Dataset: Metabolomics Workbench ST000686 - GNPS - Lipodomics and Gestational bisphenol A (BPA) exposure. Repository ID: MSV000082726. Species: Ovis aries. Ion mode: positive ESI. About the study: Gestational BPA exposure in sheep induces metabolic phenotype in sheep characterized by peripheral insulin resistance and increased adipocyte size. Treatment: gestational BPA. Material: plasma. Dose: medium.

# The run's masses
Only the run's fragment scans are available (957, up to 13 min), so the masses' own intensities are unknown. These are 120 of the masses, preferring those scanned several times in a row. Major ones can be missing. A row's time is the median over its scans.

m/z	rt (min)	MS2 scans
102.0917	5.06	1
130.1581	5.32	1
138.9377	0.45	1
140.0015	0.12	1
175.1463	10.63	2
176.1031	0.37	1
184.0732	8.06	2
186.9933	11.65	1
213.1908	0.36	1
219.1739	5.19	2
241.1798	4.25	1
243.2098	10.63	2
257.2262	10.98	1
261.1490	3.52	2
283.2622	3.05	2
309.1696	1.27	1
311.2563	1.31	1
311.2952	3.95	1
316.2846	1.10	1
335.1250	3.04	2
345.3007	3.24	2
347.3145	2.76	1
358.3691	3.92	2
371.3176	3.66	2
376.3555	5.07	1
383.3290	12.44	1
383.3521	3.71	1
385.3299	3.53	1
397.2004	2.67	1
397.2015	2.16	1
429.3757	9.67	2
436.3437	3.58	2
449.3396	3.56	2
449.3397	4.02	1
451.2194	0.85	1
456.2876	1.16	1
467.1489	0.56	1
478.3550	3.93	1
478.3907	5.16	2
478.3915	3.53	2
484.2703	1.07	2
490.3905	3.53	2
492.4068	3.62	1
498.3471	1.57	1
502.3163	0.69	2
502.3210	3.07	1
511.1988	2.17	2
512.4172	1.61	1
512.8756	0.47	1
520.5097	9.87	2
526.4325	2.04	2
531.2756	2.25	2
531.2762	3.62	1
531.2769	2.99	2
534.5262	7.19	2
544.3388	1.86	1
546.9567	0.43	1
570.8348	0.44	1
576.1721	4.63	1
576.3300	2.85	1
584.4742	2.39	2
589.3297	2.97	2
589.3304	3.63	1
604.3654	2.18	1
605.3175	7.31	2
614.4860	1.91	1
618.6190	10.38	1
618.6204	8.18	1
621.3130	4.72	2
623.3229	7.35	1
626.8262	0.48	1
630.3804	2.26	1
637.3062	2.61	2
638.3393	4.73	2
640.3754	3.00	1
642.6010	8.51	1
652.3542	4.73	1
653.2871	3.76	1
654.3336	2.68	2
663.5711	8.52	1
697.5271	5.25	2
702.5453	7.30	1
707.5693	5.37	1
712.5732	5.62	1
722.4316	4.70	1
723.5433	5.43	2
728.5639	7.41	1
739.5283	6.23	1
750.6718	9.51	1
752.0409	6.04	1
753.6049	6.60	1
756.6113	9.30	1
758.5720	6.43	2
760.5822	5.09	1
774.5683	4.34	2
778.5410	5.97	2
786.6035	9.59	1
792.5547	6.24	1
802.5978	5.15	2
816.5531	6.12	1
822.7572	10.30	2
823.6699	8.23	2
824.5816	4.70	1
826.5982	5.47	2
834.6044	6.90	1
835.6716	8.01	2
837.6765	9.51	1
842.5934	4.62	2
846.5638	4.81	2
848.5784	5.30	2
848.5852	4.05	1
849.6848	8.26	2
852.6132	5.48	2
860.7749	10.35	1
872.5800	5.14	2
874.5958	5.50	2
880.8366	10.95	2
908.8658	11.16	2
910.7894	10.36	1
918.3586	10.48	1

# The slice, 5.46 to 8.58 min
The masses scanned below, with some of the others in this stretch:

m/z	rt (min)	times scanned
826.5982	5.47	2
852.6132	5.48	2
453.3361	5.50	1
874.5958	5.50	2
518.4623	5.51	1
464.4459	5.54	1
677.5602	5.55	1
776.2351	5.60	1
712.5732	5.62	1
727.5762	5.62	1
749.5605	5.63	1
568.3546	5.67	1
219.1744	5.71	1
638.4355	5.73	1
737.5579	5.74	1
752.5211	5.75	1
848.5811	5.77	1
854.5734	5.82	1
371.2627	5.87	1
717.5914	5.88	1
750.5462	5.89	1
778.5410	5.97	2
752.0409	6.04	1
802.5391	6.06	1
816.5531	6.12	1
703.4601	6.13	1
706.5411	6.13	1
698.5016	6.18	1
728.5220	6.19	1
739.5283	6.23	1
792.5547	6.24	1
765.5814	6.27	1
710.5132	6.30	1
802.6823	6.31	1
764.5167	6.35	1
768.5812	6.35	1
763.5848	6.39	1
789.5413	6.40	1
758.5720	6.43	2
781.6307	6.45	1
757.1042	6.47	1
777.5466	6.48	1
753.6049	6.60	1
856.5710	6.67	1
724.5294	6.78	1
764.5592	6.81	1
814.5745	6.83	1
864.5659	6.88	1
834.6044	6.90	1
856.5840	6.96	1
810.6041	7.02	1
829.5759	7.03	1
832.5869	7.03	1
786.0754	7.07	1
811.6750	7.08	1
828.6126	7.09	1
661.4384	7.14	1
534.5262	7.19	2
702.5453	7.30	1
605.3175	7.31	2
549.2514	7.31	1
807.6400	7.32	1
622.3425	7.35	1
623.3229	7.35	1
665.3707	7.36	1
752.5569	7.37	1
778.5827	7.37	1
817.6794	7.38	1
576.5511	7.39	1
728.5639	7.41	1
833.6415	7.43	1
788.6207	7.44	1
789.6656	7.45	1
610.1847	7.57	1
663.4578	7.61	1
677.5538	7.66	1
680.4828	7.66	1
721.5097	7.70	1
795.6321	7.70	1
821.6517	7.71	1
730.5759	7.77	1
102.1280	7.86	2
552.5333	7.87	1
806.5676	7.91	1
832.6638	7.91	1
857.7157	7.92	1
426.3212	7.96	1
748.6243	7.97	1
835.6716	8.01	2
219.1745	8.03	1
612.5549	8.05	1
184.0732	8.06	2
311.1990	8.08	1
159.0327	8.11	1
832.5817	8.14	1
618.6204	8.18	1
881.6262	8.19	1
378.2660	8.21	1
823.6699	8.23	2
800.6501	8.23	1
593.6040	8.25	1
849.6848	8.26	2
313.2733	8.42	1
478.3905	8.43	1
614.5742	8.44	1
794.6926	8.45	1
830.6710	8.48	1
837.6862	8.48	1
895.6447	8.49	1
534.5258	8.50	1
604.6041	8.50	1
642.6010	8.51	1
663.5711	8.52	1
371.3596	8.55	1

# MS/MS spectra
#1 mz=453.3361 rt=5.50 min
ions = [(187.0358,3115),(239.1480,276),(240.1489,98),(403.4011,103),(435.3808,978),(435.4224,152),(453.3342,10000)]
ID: Tentative composition C28H46NaO3+. This ion alone may not settle the call. (p = 0.65).
Annotated peaks:
- 187.0358 C9H8NaO3+
- 453.3342 C28H46NaO3+ (precursor)

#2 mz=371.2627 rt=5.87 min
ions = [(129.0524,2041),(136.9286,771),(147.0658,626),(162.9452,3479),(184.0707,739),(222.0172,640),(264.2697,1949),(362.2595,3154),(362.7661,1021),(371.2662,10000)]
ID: No formula scored well. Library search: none.

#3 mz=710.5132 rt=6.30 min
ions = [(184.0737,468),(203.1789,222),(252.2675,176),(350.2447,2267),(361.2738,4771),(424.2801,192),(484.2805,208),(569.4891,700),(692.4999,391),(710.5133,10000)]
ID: The ion is C40H73NO7P+. (p = 0.99). Likely class: Glycerophospholipids.
Annotated peaks:
- 184.0737 C5H15NO4P+
- 203.1789 C15H23+
- 361.2738 C23H37O3+
- 424.2801 C20H43NO6P+
- 484.2805 C25H43NO6P+
- 569.4891 C38H65O3+
- 692.4999 C40H71NO6P+ loss of H2O
- 710.5133 C40H73NO7P+ (precursor)

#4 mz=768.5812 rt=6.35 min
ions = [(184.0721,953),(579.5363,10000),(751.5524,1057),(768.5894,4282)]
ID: Ion C40H83NO10P+, likely [M+NH4]+ of C40H79O10P; structure open. (p = 0.99). Likely class: Glycerophospholipids.
Annotated peaks:
- 184.0721 C5H15NO4P+
- 579.5363 C37H71O4+
- 751.5524 C40H80O10P+ loss of NH3

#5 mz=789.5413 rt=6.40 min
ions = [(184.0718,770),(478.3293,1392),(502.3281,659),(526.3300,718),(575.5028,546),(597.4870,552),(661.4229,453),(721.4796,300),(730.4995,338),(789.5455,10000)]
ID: A weak lead: PS 35:3, C41H74NO10P, [M+NH4]+. (p = 0.66).
Annotated peaks:
- 184.0718 C5H15NO4P+
- 478.3293 C24H49NO6P+
- 502.3281 C26H49NO6P+
- 526.3300 C28H49NO6P+
- 730.4995 C39H73NO9P+ loss of C2H5NO
- 789.5455 C41H78N2O10P+ (precursor)

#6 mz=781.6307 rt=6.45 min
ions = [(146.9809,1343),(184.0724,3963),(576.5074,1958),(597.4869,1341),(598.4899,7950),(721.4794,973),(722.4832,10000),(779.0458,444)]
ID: Tentative composition C45H86N2O6P+. A better scan would help confirm this.

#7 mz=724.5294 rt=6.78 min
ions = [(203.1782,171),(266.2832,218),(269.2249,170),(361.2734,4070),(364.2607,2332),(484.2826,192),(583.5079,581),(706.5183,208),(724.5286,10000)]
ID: A weak lead: PE O-36:5, C41H74NO7P, [M+H]+. (p = 0.59).
Annotated peaks:
- 203.1782 C15H23+
- 266.2832 C18H36N+
- 269.2249 C20H29+
- 361.2734 C23H37O3+
- 484.2826 C25H43NO6P+
- 583.5079 C39H67O3+
- 706.5183 C41H73NO6P+ loss of H2O
- 724.5286 C41H75NO7P+ (precursor)

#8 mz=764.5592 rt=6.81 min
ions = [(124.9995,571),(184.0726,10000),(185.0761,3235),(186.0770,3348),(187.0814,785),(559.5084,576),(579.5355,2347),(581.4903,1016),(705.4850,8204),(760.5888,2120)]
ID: Tentative composition C42H80NNaO7P+. (p = 0.65). Likely class: Glycerophospholipids.
Annotated peaks:
- 186.0770 C8H12NO4+
- 705.4850 C39H71NaO7P+ loss of C3H9N

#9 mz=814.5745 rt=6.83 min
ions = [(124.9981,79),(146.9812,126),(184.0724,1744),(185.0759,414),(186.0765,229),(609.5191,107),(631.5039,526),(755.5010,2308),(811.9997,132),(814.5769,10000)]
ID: Ion C46H82NNaO7P+, likely [M+Na]+ of C46H82NO7P; structure open. (p = 0.71). Likely class: Glycerophospholipids. A better scan would help confirm this.
Annotated peaks:
- 146.9812 C2H5NaO4P+
- 755.5010 C43H73NaO7P+ loss of C3H9N
- 814.5769 C46H82NNaO7P+ (precursor)

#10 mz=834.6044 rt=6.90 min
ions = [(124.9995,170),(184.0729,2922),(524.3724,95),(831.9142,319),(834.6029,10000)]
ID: Level 3: PC 40:6 | C48H84NO8P | [M+H]+.
Annotated peaks:
- 124.9995 C2H6O4P+
- 184.0729 C5H15NO4P+
- 834.6029 C48H85NO8P+ (precursor)

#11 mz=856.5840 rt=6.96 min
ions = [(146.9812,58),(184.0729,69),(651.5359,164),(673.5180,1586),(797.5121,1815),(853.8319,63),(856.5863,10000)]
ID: Appears at about the same time as scan 10, and the two masses fit one molecule, C48H84NO8P, as [M+H]+ there and [M+Na]+ here. That would make the ion C48H84NNaO8P+.
Annotated peaks:
- 797.5121 C45H75NaO8P+ loss of C3H9N
- 856.5863 C48H84NNaO8P+ (precursor)

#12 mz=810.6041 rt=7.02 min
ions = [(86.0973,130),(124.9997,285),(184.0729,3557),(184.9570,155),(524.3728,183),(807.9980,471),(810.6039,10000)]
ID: [M+H]+ of PC 38:4, C46H84NO8P (rule-based lipid annotation).
Annotated peaks:
- 124.9997 C2H6O4P+
- 184.0729 C5H15NO4P+
- 524.3728 C26H55NO7P+
- 810.6039 C46H85NO8P+ (precursor)

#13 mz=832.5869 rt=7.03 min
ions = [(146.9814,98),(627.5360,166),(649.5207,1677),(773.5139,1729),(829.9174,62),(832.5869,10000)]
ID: Elutes with scan 12, and together they fit one molecule, C46H84NO8P, as [M+H]+ there and [M+Na]+ here. That would make the ion C46H84NNaO8P+.
Annotated peaks:
- 146.9814 C2H5NaO4P+
- 773.5139 C43H75NaO8P+ loss of C3H9N
- 832.5869 C46H84NNaO8P+ (precursor)

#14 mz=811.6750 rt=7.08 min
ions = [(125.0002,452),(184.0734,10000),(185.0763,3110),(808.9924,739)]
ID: Lipid: SM 42:3;O2 (C47H91N2O6P, [M+H]+).
Annotated peaks:
- 125.0002 C2H6O4P+
- 184.0734 C5H15NO4P+

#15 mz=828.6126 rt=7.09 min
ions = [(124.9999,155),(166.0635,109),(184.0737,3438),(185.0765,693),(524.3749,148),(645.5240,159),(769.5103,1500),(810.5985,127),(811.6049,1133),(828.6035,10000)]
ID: Tentative composition C46H87NO9P+. This ion alone may not settle the call. (p = 0.64).
Annotated peaks:
- 124.9999 C2H6O4P+
- 184.0737 C5H15NO4P+
- 828.6035 C46H87NO9P+ (precursor)

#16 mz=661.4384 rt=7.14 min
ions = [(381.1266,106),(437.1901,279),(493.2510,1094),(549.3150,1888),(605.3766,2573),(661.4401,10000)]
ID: Precursor loses C4H8 to 605.3766. Formula candidates: C42H62O4P+, score 0.16. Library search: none.

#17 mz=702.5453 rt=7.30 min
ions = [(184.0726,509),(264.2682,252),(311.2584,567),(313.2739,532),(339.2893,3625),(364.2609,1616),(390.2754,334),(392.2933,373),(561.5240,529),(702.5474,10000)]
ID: The ion is C39H77NO7P+. (p = 1.00).
Annotated peaks:
- 184.0726 C5H15NO4P+
- 264.2682 C18H34N+
- 311.2584 C19H35O3+
- 313.2739 C19H37O3+
- 339.2893 C21H39O3+
- 390.2754 C20H41NO4P+
- 392.2933 C20H43NO4P+
- 561.5240 C37H69O3+
- 702.5474 C39H77NO7P+ (precursor)

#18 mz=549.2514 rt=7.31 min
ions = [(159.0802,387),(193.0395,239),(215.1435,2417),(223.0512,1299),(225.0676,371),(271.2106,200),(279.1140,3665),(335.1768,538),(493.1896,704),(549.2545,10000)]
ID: Ion C29H43O6P2+, likely [M+H]+ of C29H42O6P2; structure open. (p = 0.93).
Possible structures for C29H42O6P2 [M+H]+ (probability):
- CC(C)(C)c1ccc(OP2OCC3(CO2)COP(Oc2ccc(C(C)(C)C)cc2C(C)(C)C)OC3)cc1, p=43%
- CC(C)(C)c1ccc(OP2OCC3(COP(Oc4ccccc4C(C)(C)C)OC3)CO2)c(C(C)(C)C)c1, p=32%
- something else, p=25%
Annotated peaks:
- 159.0802 C11H11O+
- 215.1435 C15H19O+
- 225.0676 C11H14O3P+
- 493.1896 C25H35O6P2+ loss of C4H8
- 549.2545 C29H43O6P2+ (precursor)

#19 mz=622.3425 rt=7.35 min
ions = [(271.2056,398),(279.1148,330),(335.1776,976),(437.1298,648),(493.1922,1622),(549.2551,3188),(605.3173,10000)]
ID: Likely Bis (2,4-di-tert-butylphenyl) pentaerythritol diphosphite, CC(C)(C)c1ccc(OP2OCC3(CO2)COP(Oc2ccc(C(C)(C)C)cc2C(C)(C)C)OC3)c(C(C)(C)C)c1 (C33H50O6P2, [M+NH4]+). (p = 0.71).
Possible structures for C33H50O6P2 [M+NH4]+ (probability):
- Bis (2,4-di-tert-butylphenyl) pentaerythritol diphosphite, CC(C)(C)c1ccc(OP2OCC3(CO2)COP(Oc2ccc(C(C)(C)C)cc2C(C)(C)C)OC3)c(C(C)(C)C)c1, p=71%
- something else, p=29%
Annotated peaks:
- 437.1298 C21H27O6P2+
- 493.1922 C25H35O6P2+
- 549.2551 C29H43O6P2+ loss of C4H11N
- 605.3173 C33H51O6P2+ loss of NH3

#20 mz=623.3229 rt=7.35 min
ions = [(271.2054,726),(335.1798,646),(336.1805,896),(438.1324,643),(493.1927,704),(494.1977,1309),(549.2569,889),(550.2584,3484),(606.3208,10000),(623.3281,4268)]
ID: Tentative composition C33H53O7P2+. This ion alone may not settle the call. (p = 0.51).
Annotated peaks:
- 271.2054 C19H27O+
- 335.1798 C26H23+
- 493.1927 C25H35O6P2+
- 549.2569 C29H43O6P2+ loss of C4H10O
- 623.3281 C33H53O7P2+ (precursor)

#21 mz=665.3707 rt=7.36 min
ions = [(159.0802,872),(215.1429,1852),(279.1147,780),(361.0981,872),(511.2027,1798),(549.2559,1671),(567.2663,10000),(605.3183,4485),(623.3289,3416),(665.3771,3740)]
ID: Formula candidates: C36H59O7P2+, score 0.09. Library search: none.

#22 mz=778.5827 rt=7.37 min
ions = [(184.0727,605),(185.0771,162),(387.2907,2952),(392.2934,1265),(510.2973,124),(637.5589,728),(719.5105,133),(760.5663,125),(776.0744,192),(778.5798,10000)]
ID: The ion is C45H81NO7P+. (p = 1.00). Likely class: Glycerophospholipids.
Annotated peaks:
- 184.0727 C5H15NO4P+
- 387.2907 C25H39O3+
- 510.2973 C27H45NO6P+
- 637.5589 C43H73O3+
- 760.5663 C45H79NO6P+ loss of H2O
- 778.5798 C45H81NO7P+ (precursor)

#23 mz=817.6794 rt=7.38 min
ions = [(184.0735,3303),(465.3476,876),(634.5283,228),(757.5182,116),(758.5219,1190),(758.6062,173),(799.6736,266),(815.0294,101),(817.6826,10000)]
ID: Likely the lipid SM 41:1;O3 (C46H93N2O7P, [M+H]+). (p = 0.75).
Annotated peaks:
- 184.0735 C5H15NO4P+
- 465.3476 C23H50N2O5P+
- 758.6062 C43H85NO7P+ loss of C3H9N
- 799.6736 C46H92N2O6P+ loss of H2O
- 817.6826 C46H94N2O7P+ (precursor)

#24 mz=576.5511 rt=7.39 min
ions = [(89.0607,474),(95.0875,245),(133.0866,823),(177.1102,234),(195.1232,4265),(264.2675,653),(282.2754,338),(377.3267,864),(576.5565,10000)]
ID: Tentative composition C34H74NO5+. (p = 0.58).
Possible structures for C34H70O5 [M+NH4]+ (probability):
- CCCCCCCCCCCCCCCCCCCCCCCCCCOCCOCCOCCOCCO (in silico), p=19%
- something else, p=81%
Annotated peaks:
- 195.1232 C8H19O5+
- 264.2675 C18H34N+
- 377.3267 C21H45O5+
- 576.5565 C34H74NO5+ (precursor)

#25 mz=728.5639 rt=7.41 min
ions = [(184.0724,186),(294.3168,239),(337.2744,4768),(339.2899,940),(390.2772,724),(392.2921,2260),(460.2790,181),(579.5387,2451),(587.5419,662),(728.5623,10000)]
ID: [M+H]+ of PE O-36:3, C41H78NO7P. (p = 0.94).
Annotated peaks:
- 294.3168 C20H40N+
- 337.2744 C21H37O3+
- 339.2899 C21H39O3+
- 587.5419 C39H71O3+
- 728.5623 C41H79NO7P+ (precursor)

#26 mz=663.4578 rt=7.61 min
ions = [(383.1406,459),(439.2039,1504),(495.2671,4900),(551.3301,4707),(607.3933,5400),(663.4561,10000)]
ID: Neutral formula C42H63O4P ([M+H]+); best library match Tris(2,4-di-tert-butylphenyl)phosphate, SMILES CC(C)(C)c1ccc(OP(=O)(Oc2ccc(C(C)(C)C)cc2C(C)(C)C)Oc2ccc(C(C)(C)C)cc2C(C)(C)C)c(C(C)(C)C)c1.
Annotated peaks:
- 383.1406 C22H24O4P+
- 439.2039 C26H32O4P+
- 495.2671 C30H40O4P+
- 551.3301 C34H48O4P+
- 607.3933 C38H56O4P+ loss of C4H8
- 663.4561 C42H64O4P+ (precursor)

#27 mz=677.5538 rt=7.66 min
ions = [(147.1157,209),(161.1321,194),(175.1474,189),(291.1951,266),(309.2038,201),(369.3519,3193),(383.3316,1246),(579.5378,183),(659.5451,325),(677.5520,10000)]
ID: Precursor loses H2O to 659.5451. Small ions: 161.1321 C12H17+. No formula scored well. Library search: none.

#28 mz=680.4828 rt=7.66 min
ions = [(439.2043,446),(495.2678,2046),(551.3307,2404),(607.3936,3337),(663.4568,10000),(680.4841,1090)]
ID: Comes out with scan 26, and together they fit one molecule, C42H63O4P, as [M+H]+ there and [M+NH4]+ here. Likely Tris(2,4-di-tert-butylphenyl)phosphate, CC(C)(C)c1ccc(OP(=O)(Oc2ccc(C(C)(C)C)cc2C(C)(C)C)Oc2ccc(C(C)(C)C)cc2C(C)(C)C)c(C(C)(C)C)c1 (C42H63O4P, [M+NH4]+). (p = 0.73). Likely class: Organic phosphoric acids and derivatives.
Possible structures for C42H63O4P [M+NH4]+ (probability):
- Tris(2,4-di-tert-butylphenyl)phosphate, CC(C)(C)c1ccc(OP(=O)(Oc2ccc(C(C)(C)C)cc2C(C)(C)C)Oc2ccc(C(C)(C)C)cc2C(C)(C)C)c(C(C)(C)C)c1, p=73%
- tris(3,5-ditert-butylphenyl) phosphate, CC(C)(C)c1cc(OP(=O)(Oc2cc(C(C)(C)C)cc(C(C)(C)C)c2)Oc2cc(C(C)(C)C)cc(C(C)(C)C)c2)cc(C(C)(C)C)c1, p=4%
- something else, p=23%
Annotated peaks:
- 439.2043 C26H32O4P+
- 495.2678 C30H40O4P+
- 551.3307 C34H48O4P+
- 607.3936 C38H56O4P+ loss of C4H11N
- 663.4568 C42H64O4P+ loss of NH3
- 680.4841 C42H67NO4P+ (precursor)

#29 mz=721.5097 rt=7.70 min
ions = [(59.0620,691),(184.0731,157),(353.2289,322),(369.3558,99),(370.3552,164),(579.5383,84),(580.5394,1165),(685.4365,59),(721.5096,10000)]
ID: Tentative composition C44H70N2O4P+. This ion alone may not settle the call.

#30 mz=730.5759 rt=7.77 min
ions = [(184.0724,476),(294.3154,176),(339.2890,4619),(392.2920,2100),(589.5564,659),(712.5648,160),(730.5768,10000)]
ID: The ion is C41H81NO7P+. (p = 1.00). Likely class: Glycerophospholipids.
Annotated peaks:
- 184.0724 C5H15NO4P+
- 339.2890 C21H39O3+
- 589.5564 C39H73O3+
- 730.5768 C41H81NO7P+ (precursor)

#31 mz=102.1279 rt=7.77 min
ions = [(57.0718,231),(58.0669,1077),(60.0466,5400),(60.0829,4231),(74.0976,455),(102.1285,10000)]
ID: Tentative composition C6H16N+.

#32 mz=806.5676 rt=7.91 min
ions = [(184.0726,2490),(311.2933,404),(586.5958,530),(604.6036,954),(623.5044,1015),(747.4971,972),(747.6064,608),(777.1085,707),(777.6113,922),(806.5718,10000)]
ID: Ion C46H81NO8P+, likely [M+H]+ of C46H80NO8P; structure open. (p = 0.76).
Annotated peaks:
- 184.0726 C5H15NO4P+
- 311.2933 C20H39O2+
- 586.5958 C40H76NO+
- 604.6036 C40H78NO2+
- 747.4971 C43H72O8P+ loss of C3H9N
- 806.5718 C46H81NO8P+ (precursor)

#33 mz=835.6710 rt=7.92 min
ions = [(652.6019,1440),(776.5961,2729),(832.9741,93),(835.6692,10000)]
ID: Likely the lipid SM 42:2;O2 (C47H93N2O6P, [M+Na]+). (p = 0.78).
Annotated peaks:
- 776.5961 C44H84NNaO6P+ loss of C3H9N
- 835.6692 C47H93N2NaO6P+ (precursor)

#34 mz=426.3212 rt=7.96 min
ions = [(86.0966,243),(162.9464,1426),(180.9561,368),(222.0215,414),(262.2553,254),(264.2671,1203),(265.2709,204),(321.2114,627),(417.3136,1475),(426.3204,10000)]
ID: Precursor loses C6H10O5 to 264.2671. Small ions: 86.0966 C5H12N+. No formula scored well. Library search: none.

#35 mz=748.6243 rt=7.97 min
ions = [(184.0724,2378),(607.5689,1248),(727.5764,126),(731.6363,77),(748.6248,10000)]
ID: Likely the lipid PC O-34:0 (C42H86NO7P, [M+H]+). (p = 0.82).
Annotated peaks:
- 184.0724 C5H15NO4P+
- 607.5689 C39H75O4+
- 748.6248 C42H87NO7P+ (precursor)

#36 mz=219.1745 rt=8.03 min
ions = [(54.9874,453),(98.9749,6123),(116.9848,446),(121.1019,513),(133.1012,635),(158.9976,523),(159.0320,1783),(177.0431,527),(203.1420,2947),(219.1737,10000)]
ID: Small ions: 133.1012 C10H13+, 121.1019 C9H13+. No formula scored well. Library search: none.

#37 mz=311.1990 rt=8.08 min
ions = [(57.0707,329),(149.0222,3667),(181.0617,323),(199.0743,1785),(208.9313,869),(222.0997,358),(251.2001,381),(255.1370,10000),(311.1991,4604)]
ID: Precursor loses C4H8 to 255.1370. Formula candidates: C14H32O5P+, score 0.25. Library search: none.

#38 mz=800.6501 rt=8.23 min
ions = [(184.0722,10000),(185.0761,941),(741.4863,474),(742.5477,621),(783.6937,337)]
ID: Tentative composition C46H91NO7P+. (p = 0.61).
Annotated peaks:
- 184.0722 C5H15NO4P+

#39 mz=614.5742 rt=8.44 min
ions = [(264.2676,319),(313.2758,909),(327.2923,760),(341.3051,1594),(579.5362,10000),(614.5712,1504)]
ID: Tentative composition C37H76NO5+.
Annotated peaks:
- 341.3051 C21H41O3+
- 579.5362 C37H71O4+ loss of H2O + NH3
- 614.5712 C37H76NO5+ (precursor)

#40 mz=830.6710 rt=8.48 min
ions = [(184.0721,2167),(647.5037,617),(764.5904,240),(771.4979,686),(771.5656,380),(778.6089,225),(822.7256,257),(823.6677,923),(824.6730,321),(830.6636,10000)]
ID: Ion C47H93NO8P+, likely [M+H]+ of C47H92NO8P; structure open. (p = 0.78).
Annotated peaks:
- 184.0721 C5H15NO4P+
- 647.5037 C36H72O7P+
- 764.5904 C45H83NO6P+
- 778.6089 C46H85NO6P+
- 830.6636 C47H93NO8P+ (precursor)

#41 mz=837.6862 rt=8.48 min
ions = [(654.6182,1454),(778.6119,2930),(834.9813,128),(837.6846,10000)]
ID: [M+Na]+ of SM 42:1;O2, C47H95N2O6P. (p = 0.94).
Annotated peaks:
- 778.6119 C44H86NNaO6P+ loss of C3H9N
- 837.6846 C47H95N2NaO6P+ (precursor)

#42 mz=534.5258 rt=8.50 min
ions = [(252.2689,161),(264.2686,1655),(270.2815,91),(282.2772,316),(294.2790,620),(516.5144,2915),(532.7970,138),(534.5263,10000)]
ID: [M+H-H2O]+ of Cer 18:1;O2/17:0, C35H69NO3 (rule-based lipid annotation).
Annotated peaks:
- 252.2689 C17H34N+
- 264.2686 C18H34N+
- 282.2772 C18H36NO+
- 294.2790 C19H36NO+
- 516.5144 C35H66NO+ loss of H2O
- 534.5263 C35H68NO2+ (precursor)

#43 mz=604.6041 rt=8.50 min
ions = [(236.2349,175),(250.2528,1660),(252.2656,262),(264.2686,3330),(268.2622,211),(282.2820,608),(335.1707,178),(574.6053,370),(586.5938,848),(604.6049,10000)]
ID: ceramide; Cer 40:1;O2; C40H79NO3; [M+H-H2O]+.
Annotated peaks:
- 250.2528 C17H32N+
- 264.2686 C18H34N+
- 268.2622 C17H34NO+
- 586.5938 C40H76NO+ loss of H2O
- 604.6049 C40H78NO2+ (precursor)

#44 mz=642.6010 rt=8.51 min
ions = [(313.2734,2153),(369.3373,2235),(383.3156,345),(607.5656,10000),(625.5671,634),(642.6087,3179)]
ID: The fragments point to diacylglycerol: DG 16:0_20:0, C39H76O5, [M+NH4]+.
Annotated peaks:
- 313.2734 C19H37O3+
- 369.3373 C23H45O3+
- 607.5656 C39H75O4+ loss of H2O + NH3
- 642.6087 C39H80NO5+ (precursor)

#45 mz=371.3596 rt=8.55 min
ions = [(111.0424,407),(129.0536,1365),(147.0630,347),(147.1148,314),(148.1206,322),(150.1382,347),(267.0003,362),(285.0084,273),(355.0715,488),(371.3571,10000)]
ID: No formula scored well. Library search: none.

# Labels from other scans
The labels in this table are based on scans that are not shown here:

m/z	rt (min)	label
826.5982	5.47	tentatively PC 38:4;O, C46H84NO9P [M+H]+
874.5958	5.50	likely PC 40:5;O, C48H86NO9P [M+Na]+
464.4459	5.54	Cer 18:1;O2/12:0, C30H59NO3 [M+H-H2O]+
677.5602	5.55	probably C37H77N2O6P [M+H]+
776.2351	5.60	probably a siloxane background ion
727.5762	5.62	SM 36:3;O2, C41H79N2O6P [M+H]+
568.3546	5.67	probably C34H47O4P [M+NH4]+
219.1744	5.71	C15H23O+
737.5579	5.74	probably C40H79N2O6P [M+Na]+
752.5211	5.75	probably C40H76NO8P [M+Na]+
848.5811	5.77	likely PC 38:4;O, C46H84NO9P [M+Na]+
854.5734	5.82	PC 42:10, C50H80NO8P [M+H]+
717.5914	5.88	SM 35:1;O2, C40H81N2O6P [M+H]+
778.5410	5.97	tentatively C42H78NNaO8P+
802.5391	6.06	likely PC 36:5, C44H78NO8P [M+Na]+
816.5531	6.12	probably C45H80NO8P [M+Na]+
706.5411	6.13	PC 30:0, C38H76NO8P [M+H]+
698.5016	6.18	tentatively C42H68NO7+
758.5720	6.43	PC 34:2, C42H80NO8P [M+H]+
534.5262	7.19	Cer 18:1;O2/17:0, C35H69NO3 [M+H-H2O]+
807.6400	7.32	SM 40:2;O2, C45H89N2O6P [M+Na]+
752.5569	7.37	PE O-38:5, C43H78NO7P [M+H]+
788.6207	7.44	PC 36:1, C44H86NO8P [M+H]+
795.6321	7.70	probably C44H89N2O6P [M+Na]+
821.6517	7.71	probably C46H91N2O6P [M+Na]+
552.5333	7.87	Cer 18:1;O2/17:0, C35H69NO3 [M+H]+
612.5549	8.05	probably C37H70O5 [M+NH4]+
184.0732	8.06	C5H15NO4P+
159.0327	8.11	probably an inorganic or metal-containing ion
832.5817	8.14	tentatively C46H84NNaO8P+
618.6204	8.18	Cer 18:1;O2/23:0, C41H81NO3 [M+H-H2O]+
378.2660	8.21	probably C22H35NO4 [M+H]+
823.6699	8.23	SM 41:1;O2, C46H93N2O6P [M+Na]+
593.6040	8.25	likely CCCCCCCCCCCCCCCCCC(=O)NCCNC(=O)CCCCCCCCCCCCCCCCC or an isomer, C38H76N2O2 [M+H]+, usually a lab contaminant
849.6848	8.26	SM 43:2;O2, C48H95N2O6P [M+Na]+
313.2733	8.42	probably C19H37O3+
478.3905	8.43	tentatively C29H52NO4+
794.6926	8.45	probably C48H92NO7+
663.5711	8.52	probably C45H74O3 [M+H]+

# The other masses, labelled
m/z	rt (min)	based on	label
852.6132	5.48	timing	probably [M+H]+ of the molecule that gives 874.5958 (likely PC 40:5;O)
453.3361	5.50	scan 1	tentatively C28H46NaO3+
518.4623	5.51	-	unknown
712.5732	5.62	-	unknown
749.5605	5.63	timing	probably [M+Na]+ of the molecule that gives 727.5762 (SM 36:3;O2)
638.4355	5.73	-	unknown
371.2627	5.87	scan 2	unknown
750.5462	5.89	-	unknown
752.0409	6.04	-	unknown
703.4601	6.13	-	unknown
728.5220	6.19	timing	probably [M+Na]+ of the molecule that gives 706.5411 (PC 30:0)
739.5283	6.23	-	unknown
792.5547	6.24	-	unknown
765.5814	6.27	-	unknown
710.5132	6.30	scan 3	C40H73NO7P+
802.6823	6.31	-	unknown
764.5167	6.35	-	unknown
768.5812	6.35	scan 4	probably C40H79O10P [M+NH4]+
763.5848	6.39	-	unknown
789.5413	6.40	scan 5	tentatively PS 35:3, C41H74NO10P [M+NH4]+
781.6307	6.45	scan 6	tentatively C45H86N2O6P+
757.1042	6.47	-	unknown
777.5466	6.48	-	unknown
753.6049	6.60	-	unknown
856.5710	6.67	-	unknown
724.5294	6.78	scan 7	tentatively PE O-36:5, C41H74NO7P [M+H]+
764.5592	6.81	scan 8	tentatively C42H80NNaO7P+
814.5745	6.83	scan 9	probably C46H82NO7P [M+Na]+
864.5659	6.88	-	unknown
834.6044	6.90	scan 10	PC 40:6, C48H84NO8P [M+H]+
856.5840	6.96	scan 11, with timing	probably [M+Na]+ of the molecule that gives 834.6044 (PC 40:6)
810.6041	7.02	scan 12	PC 38:4, C46H84NO8P [M+H]+
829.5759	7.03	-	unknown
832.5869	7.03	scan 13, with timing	probably [M+Na]+ of the molecule that gives 810.6041 (PC 38:4)
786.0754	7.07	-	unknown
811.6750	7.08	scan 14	SM 42:3;O2, C47H91N2O6P [M+H]+
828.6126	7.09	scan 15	tentatively C46H87NO9P+
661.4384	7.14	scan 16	unknown
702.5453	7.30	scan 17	C39H77NO7P+
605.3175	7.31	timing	probably [M+H]+ of the molecule that gives 622.3425 (C33H50O6P2), usually a lab contaminant
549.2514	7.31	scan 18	probably C29H42O6P2 [M+H]+
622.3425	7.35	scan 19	likely Bis (2,4-di-tert-butylphenyl) pentaerythritol diphosphite, C33H50O6P2 [M+NH4]+, usually a lab contaminant
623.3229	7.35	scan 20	tentatively C33H53O7P2+
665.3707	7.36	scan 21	unknown
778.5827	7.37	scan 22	C45H81NO7P+
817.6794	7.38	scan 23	likely SM 41:1;O3, C46H93N2O7P [M+H]+
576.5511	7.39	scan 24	tentatively C34H74NO5+
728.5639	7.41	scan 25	PE O-36:3, C41H78NO7P [M+H]+
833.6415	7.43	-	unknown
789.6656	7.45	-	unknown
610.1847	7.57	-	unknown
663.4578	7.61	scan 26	putatively Tris(2,4-di-tert-butylphenyl)phosphate, C42H63O4P [M+H]+, usually a lab contaminant
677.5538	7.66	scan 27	unknown
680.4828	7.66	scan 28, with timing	probably [M+NH4]+ of the molecule that gives 663.4578 (putatively Tris(2,4-di-tert-butylphenyl)phosphate), usually a lab contaminant
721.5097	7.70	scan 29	tentatively C44H70N2O4P+
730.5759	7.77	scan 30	C41H81NO7P+
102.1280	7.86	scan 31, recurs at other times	tentatively C6H16N+ (perhaps background, or a peak's tail)
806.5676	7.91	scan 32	probably C46H80NO8P [M+H]+
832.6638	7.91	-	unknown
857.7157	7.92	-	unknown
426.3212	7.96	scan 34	unknown
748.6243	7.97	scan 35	likely PC O-34:0, C42H86NO7P [M+H]+
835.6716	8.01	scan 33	likely SM 42:2;O2, C47H93N2O6P [M+Na]+
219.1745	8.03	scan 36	unknown
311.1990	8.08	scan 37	unknown
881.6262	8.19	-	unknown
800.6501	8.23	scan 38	tentatively C46H91NO7P+
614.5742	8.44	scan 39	tentatively C37H76NO5+
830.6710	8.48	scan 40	probably C47H92NO8P [M+H]+
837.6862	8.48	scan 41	SM 42:1;O2, C47H95N2O6P [M+Na]+
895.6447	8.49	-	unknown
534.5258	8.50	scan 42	Cer 18:1;O2/17:0, C35H69NO3 [M+H-H2O]+
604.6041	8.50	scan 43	Cer 40:1;O2, C40H79NO3 [M+H-H2O]+
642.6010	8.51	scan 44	DG 16:0_20:0, C39H76O5 [M+NH4]+
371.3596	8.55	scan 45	unknown

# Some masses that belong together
- At 5.50 min, 2 masses probably come from one molecule, likely PC 40:5;O (C48H86NO9P): 874.5958 [M+Na]+ and 852.6132 [M+H]+.
- At 5.62 min, 2 masses probably come from one molecule, SM 36:3;O2 (C41H79N2O6P): 727.5762 [M+H]+ and 749.5605 [M+Na]+.
- At 6.13 min, 2 masses probably come from one molecule, PC 30:0 (C38H76NO8P): 706.5411 [M+H]+ and 728.5220 [M+Na]+.
- At 6.90 min, 2 masses probably come from one molecule, PC 40:6 (C48H84NO8P): 834.6044 [M+H]+ and 856.5840 [M+Na]+.
- At 7.02 min, 2 masses probably come from one molecule, PC 38:4 (C46H84NO8P): 810.6041 [M+H]+ and 832.5869 [M+Na]+.
- At 7.35 min, 2 masses probably come from one molecule, likely Bis (2,4-di-tert-butylphenyl) pentaerythritol diphosphite (C33H50O6P2), usually a lab contaminant: 622.3425 [M+NH4]+ and 605.3175 [M+H]+.
- At 7.61 min, 2 masses probably come from one molecule, putatively Tris(2,4-di-tert-butylphenyl)phosphate (C42H63O4P), usually a lab contaminant: 663.4578 [M+H]+ and 680.4828 [M+NH4]+.